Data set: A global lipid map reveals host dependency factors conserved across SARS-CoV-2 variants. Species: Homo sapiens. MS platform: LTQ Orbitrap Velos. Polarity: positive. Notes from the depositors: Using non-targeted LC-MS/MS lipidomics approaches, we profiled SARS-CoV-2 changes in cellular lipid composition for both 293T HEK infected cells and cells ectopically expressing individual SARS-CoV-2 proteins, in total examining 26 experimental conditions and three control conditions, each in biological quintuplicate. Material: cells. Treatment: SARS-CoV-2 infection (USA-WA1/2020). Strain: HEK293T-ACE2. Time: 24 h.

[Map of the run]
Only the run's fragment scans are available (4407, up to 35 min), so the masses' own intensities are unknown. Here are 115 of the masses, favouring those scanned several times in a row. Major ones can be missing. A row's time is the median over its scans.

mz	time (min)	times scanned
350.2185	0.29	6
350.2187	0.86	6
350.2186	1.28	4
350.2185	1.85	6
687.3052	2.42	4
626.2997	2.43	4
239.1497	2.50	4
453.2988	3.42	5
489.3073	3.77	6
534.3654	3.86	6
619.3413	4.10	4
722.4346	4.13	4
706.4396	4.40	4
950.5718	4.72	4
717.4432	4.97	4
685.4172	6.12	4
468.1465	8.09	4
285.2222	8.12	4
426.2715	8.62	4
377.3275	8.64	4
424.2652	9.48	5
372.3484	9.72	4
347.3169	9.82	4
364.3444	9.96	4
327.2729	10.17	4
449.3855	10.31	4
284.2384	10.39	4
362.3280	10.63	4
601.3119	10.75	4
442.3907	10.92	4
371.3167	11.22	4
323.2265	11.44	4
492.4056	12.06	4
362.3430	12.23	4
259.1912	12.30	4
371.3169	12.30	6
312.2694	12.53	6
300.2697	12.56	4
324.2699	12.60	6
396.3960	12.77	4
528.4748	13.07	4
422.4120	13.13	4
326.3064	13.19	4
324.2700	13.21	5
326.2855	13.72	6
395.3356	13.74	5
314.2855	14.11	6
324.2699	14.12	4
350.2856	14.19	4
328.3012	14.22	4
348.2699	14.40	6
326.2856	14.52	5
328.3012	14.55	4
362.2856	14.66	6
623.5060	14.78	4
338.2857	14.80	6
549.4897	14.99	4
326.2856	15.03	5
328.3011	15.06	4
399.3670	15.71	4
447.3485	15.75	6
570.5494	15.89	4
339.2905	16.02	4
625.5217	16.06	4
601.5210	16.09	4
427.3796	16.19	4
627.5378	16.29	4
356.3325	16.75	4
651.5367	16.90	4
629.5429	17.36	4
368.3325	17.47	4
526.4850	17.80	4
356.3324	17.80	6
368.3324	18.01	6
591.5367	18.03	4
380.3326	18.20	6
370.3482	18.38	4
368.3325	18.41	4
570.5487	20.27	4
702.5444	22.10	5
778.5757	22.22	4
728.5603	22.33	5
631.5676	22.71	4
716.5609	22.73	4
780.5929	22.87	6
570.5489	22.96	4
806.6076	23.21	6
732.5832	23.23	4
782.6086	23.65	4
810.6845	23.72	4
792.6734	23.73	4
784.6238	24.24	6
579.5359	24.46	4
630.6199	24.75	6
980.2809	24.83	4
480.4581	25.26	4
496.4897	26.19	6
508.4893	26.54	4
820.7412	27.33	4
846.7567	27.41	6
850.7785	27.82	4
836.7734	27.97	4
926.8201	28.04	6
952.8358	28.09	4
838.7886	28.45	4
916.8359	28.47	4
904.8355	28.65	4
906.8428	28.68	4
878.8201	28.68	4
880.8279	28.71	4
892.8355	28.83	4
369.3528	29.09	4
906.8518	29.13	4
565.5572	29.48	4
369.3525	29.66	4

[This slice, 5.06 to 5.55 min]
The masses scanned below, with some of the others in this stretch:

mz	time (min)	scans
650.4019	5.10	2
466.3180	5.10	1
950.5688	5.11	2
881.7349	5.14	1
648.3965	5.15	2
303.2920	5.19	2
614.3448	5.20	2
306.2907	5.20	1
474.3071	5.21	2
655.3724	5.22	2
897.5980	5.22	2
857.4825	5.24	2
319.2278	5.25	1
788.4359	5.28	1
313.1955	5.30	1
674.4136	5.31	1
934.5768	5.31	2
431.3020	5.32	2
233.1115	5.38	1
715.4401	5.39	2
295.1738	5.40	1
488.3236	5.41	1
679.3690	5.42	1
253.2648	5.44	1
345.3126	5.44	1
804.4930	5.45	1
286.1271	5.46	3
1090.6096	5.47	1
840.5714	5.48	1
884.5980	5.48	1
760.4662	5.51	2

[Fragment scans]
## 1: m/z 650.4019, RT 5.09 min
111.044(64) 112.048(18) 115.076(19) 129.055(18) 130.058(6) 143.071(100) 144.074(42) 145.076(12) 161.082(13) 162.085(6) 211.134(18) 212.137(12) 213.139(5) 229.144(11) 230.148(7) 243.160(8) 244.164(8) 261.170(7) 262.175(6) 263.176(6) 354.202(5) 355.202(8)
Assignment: Small ions: 161.082 C7H13O4+, 143.071 C7H11O3+, 129.055 C6H9O3+, 115.076 C6H11O2+, 111.044 C6H7O2+.

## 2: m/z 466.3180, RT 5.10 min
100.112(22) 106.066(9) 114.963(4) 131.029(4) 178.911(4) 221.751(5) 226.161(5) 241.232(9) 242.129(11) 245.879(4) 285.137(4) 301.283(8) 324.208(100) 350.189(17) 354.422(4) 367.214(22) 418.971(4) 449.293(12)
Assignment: Likely O=C(Nc1ccc(Cc2ccc(NC(=O)NC3CCCCC3)cc2)cc1)NC1CCCCC1 (C27H36N4O2, [M+NH4]+).
Peak formulas, by exact mass:
  100.112 = C6H14N+ (piece *NC1CCCCC1)
  106.066 = C7H8N+
  242.129 = C14H16N3O+
  324.208 = C20H26N3O+ (piece *Nc1ccc(Cc2ccc(NC(=O)NC3CCCCC3)cc2)cc1)
  350.189 = C21H24N3O2+ (piece *C(=O)Nc1ccc(Cc2ccc(NC(=O)NC3CCCCC3)cc2)cc1)
  367.214 = C21H27N4O2+ (piece *NC(=O)Nc1ccc(Cc2ccc(NC(=O)NC3CCCCC3)cc2)cc1)
  449.293 = C27H37N4O2+ (loss of NH3)
Ranked candidates for C27H36N4O2 [M+NH4]+:
  O=C(Nc1ccc(Cc2ccc(NC(=O)NC3CCCCC3)cc2)cc1)NC1CCCCC1 0.79
  other 0.21

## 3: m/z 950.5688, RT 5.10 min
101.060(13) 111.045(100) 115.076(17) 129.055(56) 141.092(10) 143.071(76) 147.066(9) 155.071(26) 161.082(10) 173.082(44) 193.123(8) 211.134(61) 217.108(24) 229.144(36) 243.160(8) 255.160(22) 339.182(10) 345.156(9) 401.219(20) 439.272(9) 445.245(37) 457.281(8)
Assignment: Likely formula C47H80O18 ([M+NH4]+, ion C47H84NO18+).
Peak formulas, by exact mass:
  101.060 = C5H9O2+
  111.045 = C6H7O2+
  115.076 = C6H11O2+
  129.055 = C6H9O3+
  141.092 = C8H13O2+
  143.071 = C7H11O3+
  147.066 = C6H11O4+
  155.071 = C8H11O3+
  161.082 = C7H13O4+
  173.082 = C8H13O4+
  193.123 = C12H17O2+
  211.134 = C12H19O3+
  217.108 = C10H17O5+
  229.144 = C12H21O4+
  243.160 = C13H23O4+
  255.160 = C14H23O4+
  339.182 = C18H27O6+
  345.156 = C16H25O8+
  401.219 = C20H33O8+
  439.272 = C24H39O7+
  445.245 = C22H37O9+
  457.281 = C24H41O8+

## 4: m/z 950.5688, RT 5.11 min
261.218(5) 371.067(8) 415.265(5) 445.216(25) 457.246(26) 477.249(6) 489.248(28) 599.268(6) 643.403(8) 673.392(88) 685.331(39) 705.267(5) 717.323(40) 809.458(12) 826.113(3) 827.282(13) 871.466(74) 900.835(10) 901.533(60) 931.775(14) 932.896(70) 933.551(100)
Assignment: Ion formula C47H84NO18+; adduct and structure open. A better scan would help confirm this.

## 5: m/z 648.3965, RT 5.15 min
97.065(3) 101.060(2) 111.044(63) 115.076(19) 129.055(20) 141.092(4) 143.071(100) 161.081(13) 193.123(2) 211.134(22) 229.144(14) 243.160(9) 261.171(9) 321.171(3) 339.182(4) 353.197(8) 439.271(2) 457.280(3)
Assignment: Tentative composition C32H58NO12+.
Peak formulas, by exact mass:
  111.044 = C6H7O2+
  115.076 = C6H11O2+
  129.055 = C6H9O3+
  143.071 = C7H11O3+
  161.081 = C7H13O4+
  211.134 = C12H19O3+
  229.144 = C12H21O4+
  243.160 = C13H23O4+
  261.171 = C13H25O5+
  339.182 = C18H27O6+
  353.197 = C19H29O6+

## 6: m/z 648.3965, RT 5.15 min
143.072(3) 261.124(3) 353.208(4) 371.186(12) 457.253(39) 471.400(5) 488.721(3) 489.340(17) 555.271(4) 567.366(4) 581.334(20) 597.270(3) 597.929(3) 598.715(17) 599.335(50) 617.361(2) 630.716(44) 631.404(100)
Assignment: Tentative composition C32H58NO12+. A better scan would help confirm this. Some main peaks are unassigned, so the spectrum may be mixed.

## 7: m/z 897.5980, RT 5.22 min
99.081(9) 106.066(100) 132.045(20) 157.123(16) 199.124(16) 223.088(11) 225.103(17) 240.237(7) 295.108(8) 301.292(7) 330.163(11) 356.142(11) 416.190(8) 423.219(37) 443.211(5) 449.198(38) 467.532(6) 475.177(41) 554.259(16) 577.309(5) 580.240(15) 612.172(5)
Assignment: Small ions: 157.123 C9H17O2+, 106.066 C7H8N+, 99.081 C6H11O+.

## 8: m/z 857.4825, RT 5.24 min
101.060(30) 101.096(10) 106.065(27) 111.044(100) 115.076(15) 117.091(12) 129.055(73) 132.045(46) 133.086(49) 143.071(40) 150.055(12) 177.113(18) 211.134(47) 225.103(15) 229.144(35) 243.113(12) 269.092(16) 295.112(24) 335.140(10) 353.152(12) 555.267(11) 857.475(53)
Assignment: Small ions: 143.071 C7H11O3+, 129.055 C6H9O3+, 117.091 C6H13O2+, 115.076 C6H11O2+, 111.044 C6H7O2+, 106.065 C7H8N+, 101.096 C6H13O+, 101.060 C5H9O2+.

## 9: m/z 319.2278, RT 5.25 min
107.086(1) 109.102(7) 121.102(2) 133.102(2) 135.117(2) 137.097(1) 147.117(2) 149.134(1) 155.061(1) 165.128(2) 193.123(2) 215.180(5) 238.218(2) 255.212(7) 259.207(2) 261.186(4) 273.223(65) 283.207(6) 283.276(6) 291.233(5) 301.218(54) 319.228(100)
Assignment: Likely formula C20H30O3 ([M+H]+, ion C20H31O3+).
Peak formulas, by exact mass:
  109.102 = C8H13+
  215.180 = C16H23+ (loss of C4H8O3)
  255.212 = C19H27+ (loss of CH2O2 + H2O)
  261.186 = C17H25O2+ (loss of C3H6O)
  273.223 = C19H29O+ (loss of CH2O2)
  283.207 = C20H27O+ (loss of 2 H2O)
  291.233 = C19H31O2+ (loss of CO)
  301.218 = C20H29O2+ (loss of H2O)
  319.228 = C20H31O3+ precursor
Ranked candidates for C20H30O3 [M+H]+:
  Steviol, C=C1CC23CCC4C(C)(C(=O)O)CCCC4(C)C2CCC1(O)C3 0.26
  Isosteviol, CC12CCC3C(CCC4C(C)(C(=O)O)CCCC34C)(CC1=O)C2 0.14
  CC12CCC3C(CCC4C(C)(C(=O)O)CCCC43C)(C1)C(=O)C2 0.09
  other 0.51

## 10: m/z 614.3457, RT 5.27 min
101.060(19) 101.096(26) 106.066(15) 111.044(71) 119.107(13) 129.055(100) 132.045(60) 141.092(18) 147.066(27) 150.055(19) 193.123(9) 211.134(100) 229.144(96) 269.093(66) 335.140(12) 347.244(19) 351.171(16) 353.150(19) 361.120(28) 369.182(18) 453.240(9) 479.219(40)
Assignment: Formula candidates: C33H48N3O8+, score 0.77. The first would be C33H47N3O8 as [M+H]+. Under C33H48N3O8+: assigned ions: 453.240 C26H33N2O5+, 369.182 C21H25N2O4+, 353.150 C20H21N2O4+, 351.171 C21H23N2O3+, 347.244 C18H35O6+, 335.140 C20H19N2O3+, 269.093 C15H13N2O3+, 229.144 C12H21O4+, 211.134 C12H19O3+, 193.123 C12H17O2+, 150.055 C8H8NO2+, 147.066 C6H11O4+, 141.092 C8H13O2+, 132.045 C8H6NO+, 129.055 C6H9O3+, 119.107 C6H15O2+, 111.044 C6H7O2+, 106.066 C7H8N+, 101.096 C6H13O+, 101.060 C5H9O2+.

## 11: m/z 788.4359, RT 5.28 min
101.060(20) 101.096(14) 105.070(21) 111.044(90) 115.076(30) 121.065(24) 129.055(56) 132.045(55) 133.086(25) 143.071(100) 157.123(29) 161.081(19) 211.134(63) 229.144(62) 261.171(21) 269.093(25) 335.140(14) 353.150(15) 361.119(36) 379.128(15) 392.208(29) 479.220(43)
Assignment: Small ions: 157.123 C9H17O2+, 143.071 C7H11O3+, 133.086 C6H13O3+, 129.055 C6H9O3+, 121.065 C8H9O+, 115.076 C6H11O2+, 111.044 C6H7O2+, 105.070 C8H9+.

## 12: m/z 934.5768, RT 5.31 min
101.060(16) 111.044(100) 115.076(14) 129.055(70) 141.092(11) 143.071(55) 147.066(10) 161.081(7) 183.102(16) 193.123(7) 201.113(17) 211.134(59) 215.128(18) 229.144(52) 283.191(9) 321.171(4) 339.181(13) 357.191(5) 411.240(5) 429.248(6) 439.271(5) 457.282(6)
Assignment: Tentative composition C47H84NO17+.
Peak formulas, by exact mass:
  101.060 = C5H9O2+
  111.044 = C6H7O2+
  115.076 = C6H11O2+
  129.055 = C6H9O3+
  141.092 = C8H13O2+
  143.071 = C7H11O3+
  147.066 = C6H11O4+
  161.081 = C7H13O4+
  183.102 = C10H15O3+
  193.123 = C12H17O2+
  201.113 = C10H17O4+
  211.134 = C12H19O3+
  215.128 = C11H19O4+
  229.144 = C12H21O4+
  283.191 = C16H27O4+
  321.171 = C18H25O5+
  339.181 = C18H27O6+
  357.191 = C18H29O7+
  411.240 = C22H35O7+
  439.271 = C24H39O7+
  457.282 = C24H41O8+

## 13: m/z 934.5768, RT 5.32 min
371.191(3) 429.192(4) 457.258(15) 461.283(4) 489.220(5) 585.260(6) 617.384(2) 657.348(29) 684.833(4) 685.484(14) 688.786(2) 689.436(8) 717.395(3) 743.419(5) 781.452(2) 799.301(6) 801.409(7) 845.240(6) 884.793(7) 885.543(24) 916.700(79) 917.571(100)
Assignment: Tentative composition C47H84NO17+. A better scan would help confirm this.

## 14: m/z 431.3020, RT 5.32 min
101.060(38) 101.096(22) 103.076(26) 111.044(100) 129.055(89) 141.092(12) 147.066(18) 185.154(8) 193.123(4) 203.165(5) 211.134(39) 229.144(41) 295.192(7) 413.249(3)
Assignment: Formula candidates: C23H43O7+, score 0.89. The first would be C23H42O7 as [M+H]+. Under C23H43O7+: assigned product ions: 229.144 C12H21O4+, 211.134 C12H19O3+, 203.165 C11H23O3+, 193.123 C12H17O2+, 185.154 C11H21O2+, 147.066 C6H11O4+, 141.092 C8H13O2+, 129.055 C6H9O3+, 111.044 C6H7O2+, 103.076 C5H11O2+, 101.096 C6H13O+, 101.060 C5H9O2+.

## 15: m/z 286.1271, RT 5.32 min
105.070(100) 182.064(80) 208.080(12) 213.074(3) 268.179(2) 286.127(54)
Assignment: Likely formula C17H19NOS ([M+H]+, ion C17H20NOS+).
Peak formulas, by exact mass:
  105.070 = C8H9+ (loss of C9H11NOS)
  182.064 = C9H12NOS+ (loss of C8H8)
  208.080 = C11H14NOS+ (loss of C6H6)
  286.127 = C17H20NOS+ precursor

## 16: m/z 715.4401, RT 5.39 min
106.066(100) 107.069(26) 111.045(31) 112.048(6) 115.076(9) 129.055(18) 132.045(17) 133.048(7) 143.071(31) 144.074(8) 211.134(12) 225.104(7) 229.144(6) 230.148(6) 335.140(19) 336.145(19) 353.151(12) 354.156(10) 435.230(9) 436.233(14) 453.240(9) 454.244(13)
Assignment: Tentative composition C36H63N2O12+. Another ion of the same compound would help confirm this.
Peak formulas, by exact mass:
  106.066 = C7H8N+
  111.045 = C6H7O2+
  115.076 = C6H11O2+
  129.055 = C6H9O3+
  132.045 = C8H6NO+
  143.071 = C7H11O3+
  211.134 = C12H19O3+
  225.104 = C14H13N2O+
  229.144 = C12H21O4+
  335.140 = C20H19N2O3+
  336.145 = C17H22NO6+
  353.151 = C20H21N2O4+
  354.156 = C17H24NO7+
  436.233 = C23H34NO7+
  454.244 = C23H36NO8+

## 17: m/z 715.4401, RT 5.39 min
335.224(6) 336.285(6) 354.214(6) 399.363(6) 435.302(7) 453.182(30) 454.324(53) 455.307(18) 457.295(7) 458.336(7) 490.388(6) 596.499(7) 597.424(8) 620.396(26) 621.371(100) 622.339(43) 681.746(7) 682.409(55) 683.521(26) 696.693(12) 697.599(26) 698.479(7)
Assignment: Tentative composition C36H63N2O12+. Another ion of the same compound would help confirm this.

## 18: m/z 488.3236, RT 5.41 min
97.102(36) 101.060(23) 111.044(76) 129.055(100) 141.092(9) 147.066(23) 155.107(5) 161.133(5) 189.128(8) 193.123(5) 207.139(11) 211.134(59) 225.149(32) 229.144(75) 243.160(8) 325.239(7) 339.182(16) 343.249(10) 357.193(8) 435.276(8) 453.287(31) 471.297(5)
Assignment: Tentative composition C25H46NO8+.
Peak formulas, by exact mass:
  97.102 = C7H13+
  101.060 = C5H9O2+
  111.044 = C6H7O2+
  129.055 = C6H9O3+
  141.092 = C8H13O2+
  147.066 = C6H11O4+
  155.107 = C9H15O2+
  161.133 = C12H17+
  189.128 = C13H17O+
  193.123 = C12H17O2+
  207.139 = C13H19O2+
  211.134 = C12H19O3+
  225.149 = C13H21O3+
  229.144 = C12H21O4+
  243.160 = C13H23O4+
  325.239 = C19H33O4+ (loss of C6H13NO4)
  343.249 = C19H35O5+ (loss of C6H11NO3)
  357.193 = C18H29O7+ (loss of C7H17NO)
  435.276 = C25H39O6+ (loss of 2 H2O + NH3)
  453.287 = C25H41O7+ (loss of H2O + NH3)
  471.297 = C25H43O8+ (loss of NH3)

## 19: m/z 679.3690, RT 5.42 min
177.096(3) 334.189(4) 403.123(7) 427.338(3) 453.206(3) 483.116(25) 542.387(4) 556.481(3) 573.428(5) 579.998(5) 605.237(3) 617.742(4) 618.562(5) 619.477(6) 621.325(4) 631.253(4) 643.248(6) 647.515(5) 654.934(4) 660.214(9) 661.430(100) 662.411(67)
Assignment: Tentative composition C34H56NaO12+. Another ion of the same compound would help confirm this.

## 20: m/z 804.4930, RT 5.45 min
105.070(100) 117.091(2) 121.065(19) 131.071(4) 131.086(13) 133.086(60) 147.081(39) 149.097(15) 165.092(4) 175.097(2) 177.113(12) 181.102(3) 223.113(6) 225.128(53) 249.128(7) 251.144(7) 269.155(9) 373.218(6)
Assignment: Small ions: 149.097 C10H13O+, 133.086 C6H13O3+, 131.086 C10H11+, 121.065 C8H9O+, 105.070 C8H9+.

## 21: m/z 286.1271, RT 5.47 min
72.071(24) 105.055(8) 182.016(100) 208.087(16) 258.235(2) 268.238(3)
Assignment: Ion formula C17H20NOS+; adduct and structure open. A better scan would help confirm this. Some main peaks are unassigned, so the spectrum may be mixed.

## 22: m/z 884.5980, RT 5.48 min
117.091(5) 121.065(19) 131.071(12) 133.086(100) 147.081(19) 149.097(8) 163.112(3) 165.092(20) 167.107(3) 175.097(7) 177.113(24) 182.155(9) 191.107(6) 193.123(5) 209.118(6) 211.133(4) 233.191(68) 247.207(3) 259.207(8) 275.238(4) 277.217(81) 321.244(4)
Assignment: Likely formula C44H82O16 ([M+NH4]+, ion C44H86NO16+).
Peak formulas, by exact mass:
  117.091 = C6H13O2+
  121.065 = C8H9O+
  131.071 = C6H11O3+
  133.086 = C6H13O3+
  147.081 = C10H11O+
  149.097 = C10H13O+
  165.092 = C10H13O2+
  175.097 = C8H15O4+
  177.113 = C8H17O4+
  182.155 = C11H20NO+
  191.107 = C12H15O2+
  193.123 = C12H17O2+
  209.118 = C12H17O3+
  211.133 = C12H19O3+
  233.191 = C16H25O+
  259.207 = C18H27O+
  277.217 = C18H29O2+
Ranked candidates for C44H82O16 [M+NH4]+:
  CC(C)(C)CC(C)(C)c1ccc(OCCOCCOCCOCCOCCOCCOCCOCCOCCOCCOCCOCCOCCOCCOCCO)cc1 0.42
  CCCCCCCCc1ccc(OCCOCCOCCOCCOCCOCCOCCOCCOCCOCCOCCOCCOCCOCCOCCO)cc1 0.12
  other 0.46

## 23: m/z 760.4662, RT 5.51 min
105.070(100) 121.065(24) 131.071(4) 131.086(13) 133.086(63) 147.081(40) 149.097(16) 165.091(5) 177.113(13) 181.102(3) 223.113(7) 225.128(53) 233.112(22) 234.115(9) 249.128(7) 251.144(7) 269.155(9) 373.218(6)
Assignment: Small ions: 149.097 C10H13O+, 133.086 C6H13O3+, 131.086 C10H11+, 121.065 C8H9O+, 105.070 C8H9+.

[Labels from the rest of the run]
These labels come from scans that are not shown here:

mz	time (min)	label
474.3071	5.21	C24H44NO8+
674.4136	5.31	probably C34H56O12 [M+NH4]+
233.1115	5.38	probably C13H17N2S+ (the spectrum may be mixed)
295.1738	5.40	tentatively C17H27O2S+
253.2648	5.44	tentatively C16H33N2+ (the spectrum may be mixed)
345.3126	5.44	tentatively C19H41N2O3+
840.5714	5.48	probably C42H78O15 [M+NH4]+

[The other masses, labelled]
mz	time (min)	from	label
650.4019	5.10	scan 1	unlabelled
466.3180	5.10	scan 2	likely O=C(Nc1ccc(Cc2ccc(NC(=O)NC3CCCCC3)cc2)cc1)NC1CCCCC1, C27H36N4O2 [M+NH4]+, usually a lab contaminant
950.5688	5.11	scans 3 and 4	probably C47H80O18 [M+NH4]+
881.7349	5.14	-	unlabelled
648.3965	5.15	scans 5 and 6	tentatively C32H58NO12+
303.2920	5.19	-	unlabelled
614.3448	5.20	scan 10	unlabelled
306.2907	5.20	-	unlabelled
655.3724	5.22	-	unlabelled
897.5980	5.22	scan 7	unlabelled
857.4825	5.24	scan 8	unlabelled
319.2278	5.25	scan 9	probably C20H30O3 [M+H]+
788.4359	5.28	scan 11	unlabelled
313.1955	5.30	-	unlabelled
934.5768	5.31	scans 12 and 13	tentatively C47H84NO17+
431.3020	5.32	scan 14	unlabelled
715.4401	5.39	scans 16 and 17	tentatively C36H63N2O12+
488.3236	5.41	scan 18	tentatively C25H46NO8+
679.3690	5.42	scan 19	tentatively C34H56NaO12+
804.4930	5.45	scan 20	unlabelled
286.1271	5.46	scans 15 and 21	probably C17H19NOS [M+H]+
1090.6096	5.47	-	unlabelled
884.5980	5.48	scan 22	probably C44H82O16 [M+NH4]+
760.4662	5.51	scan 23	unlabelled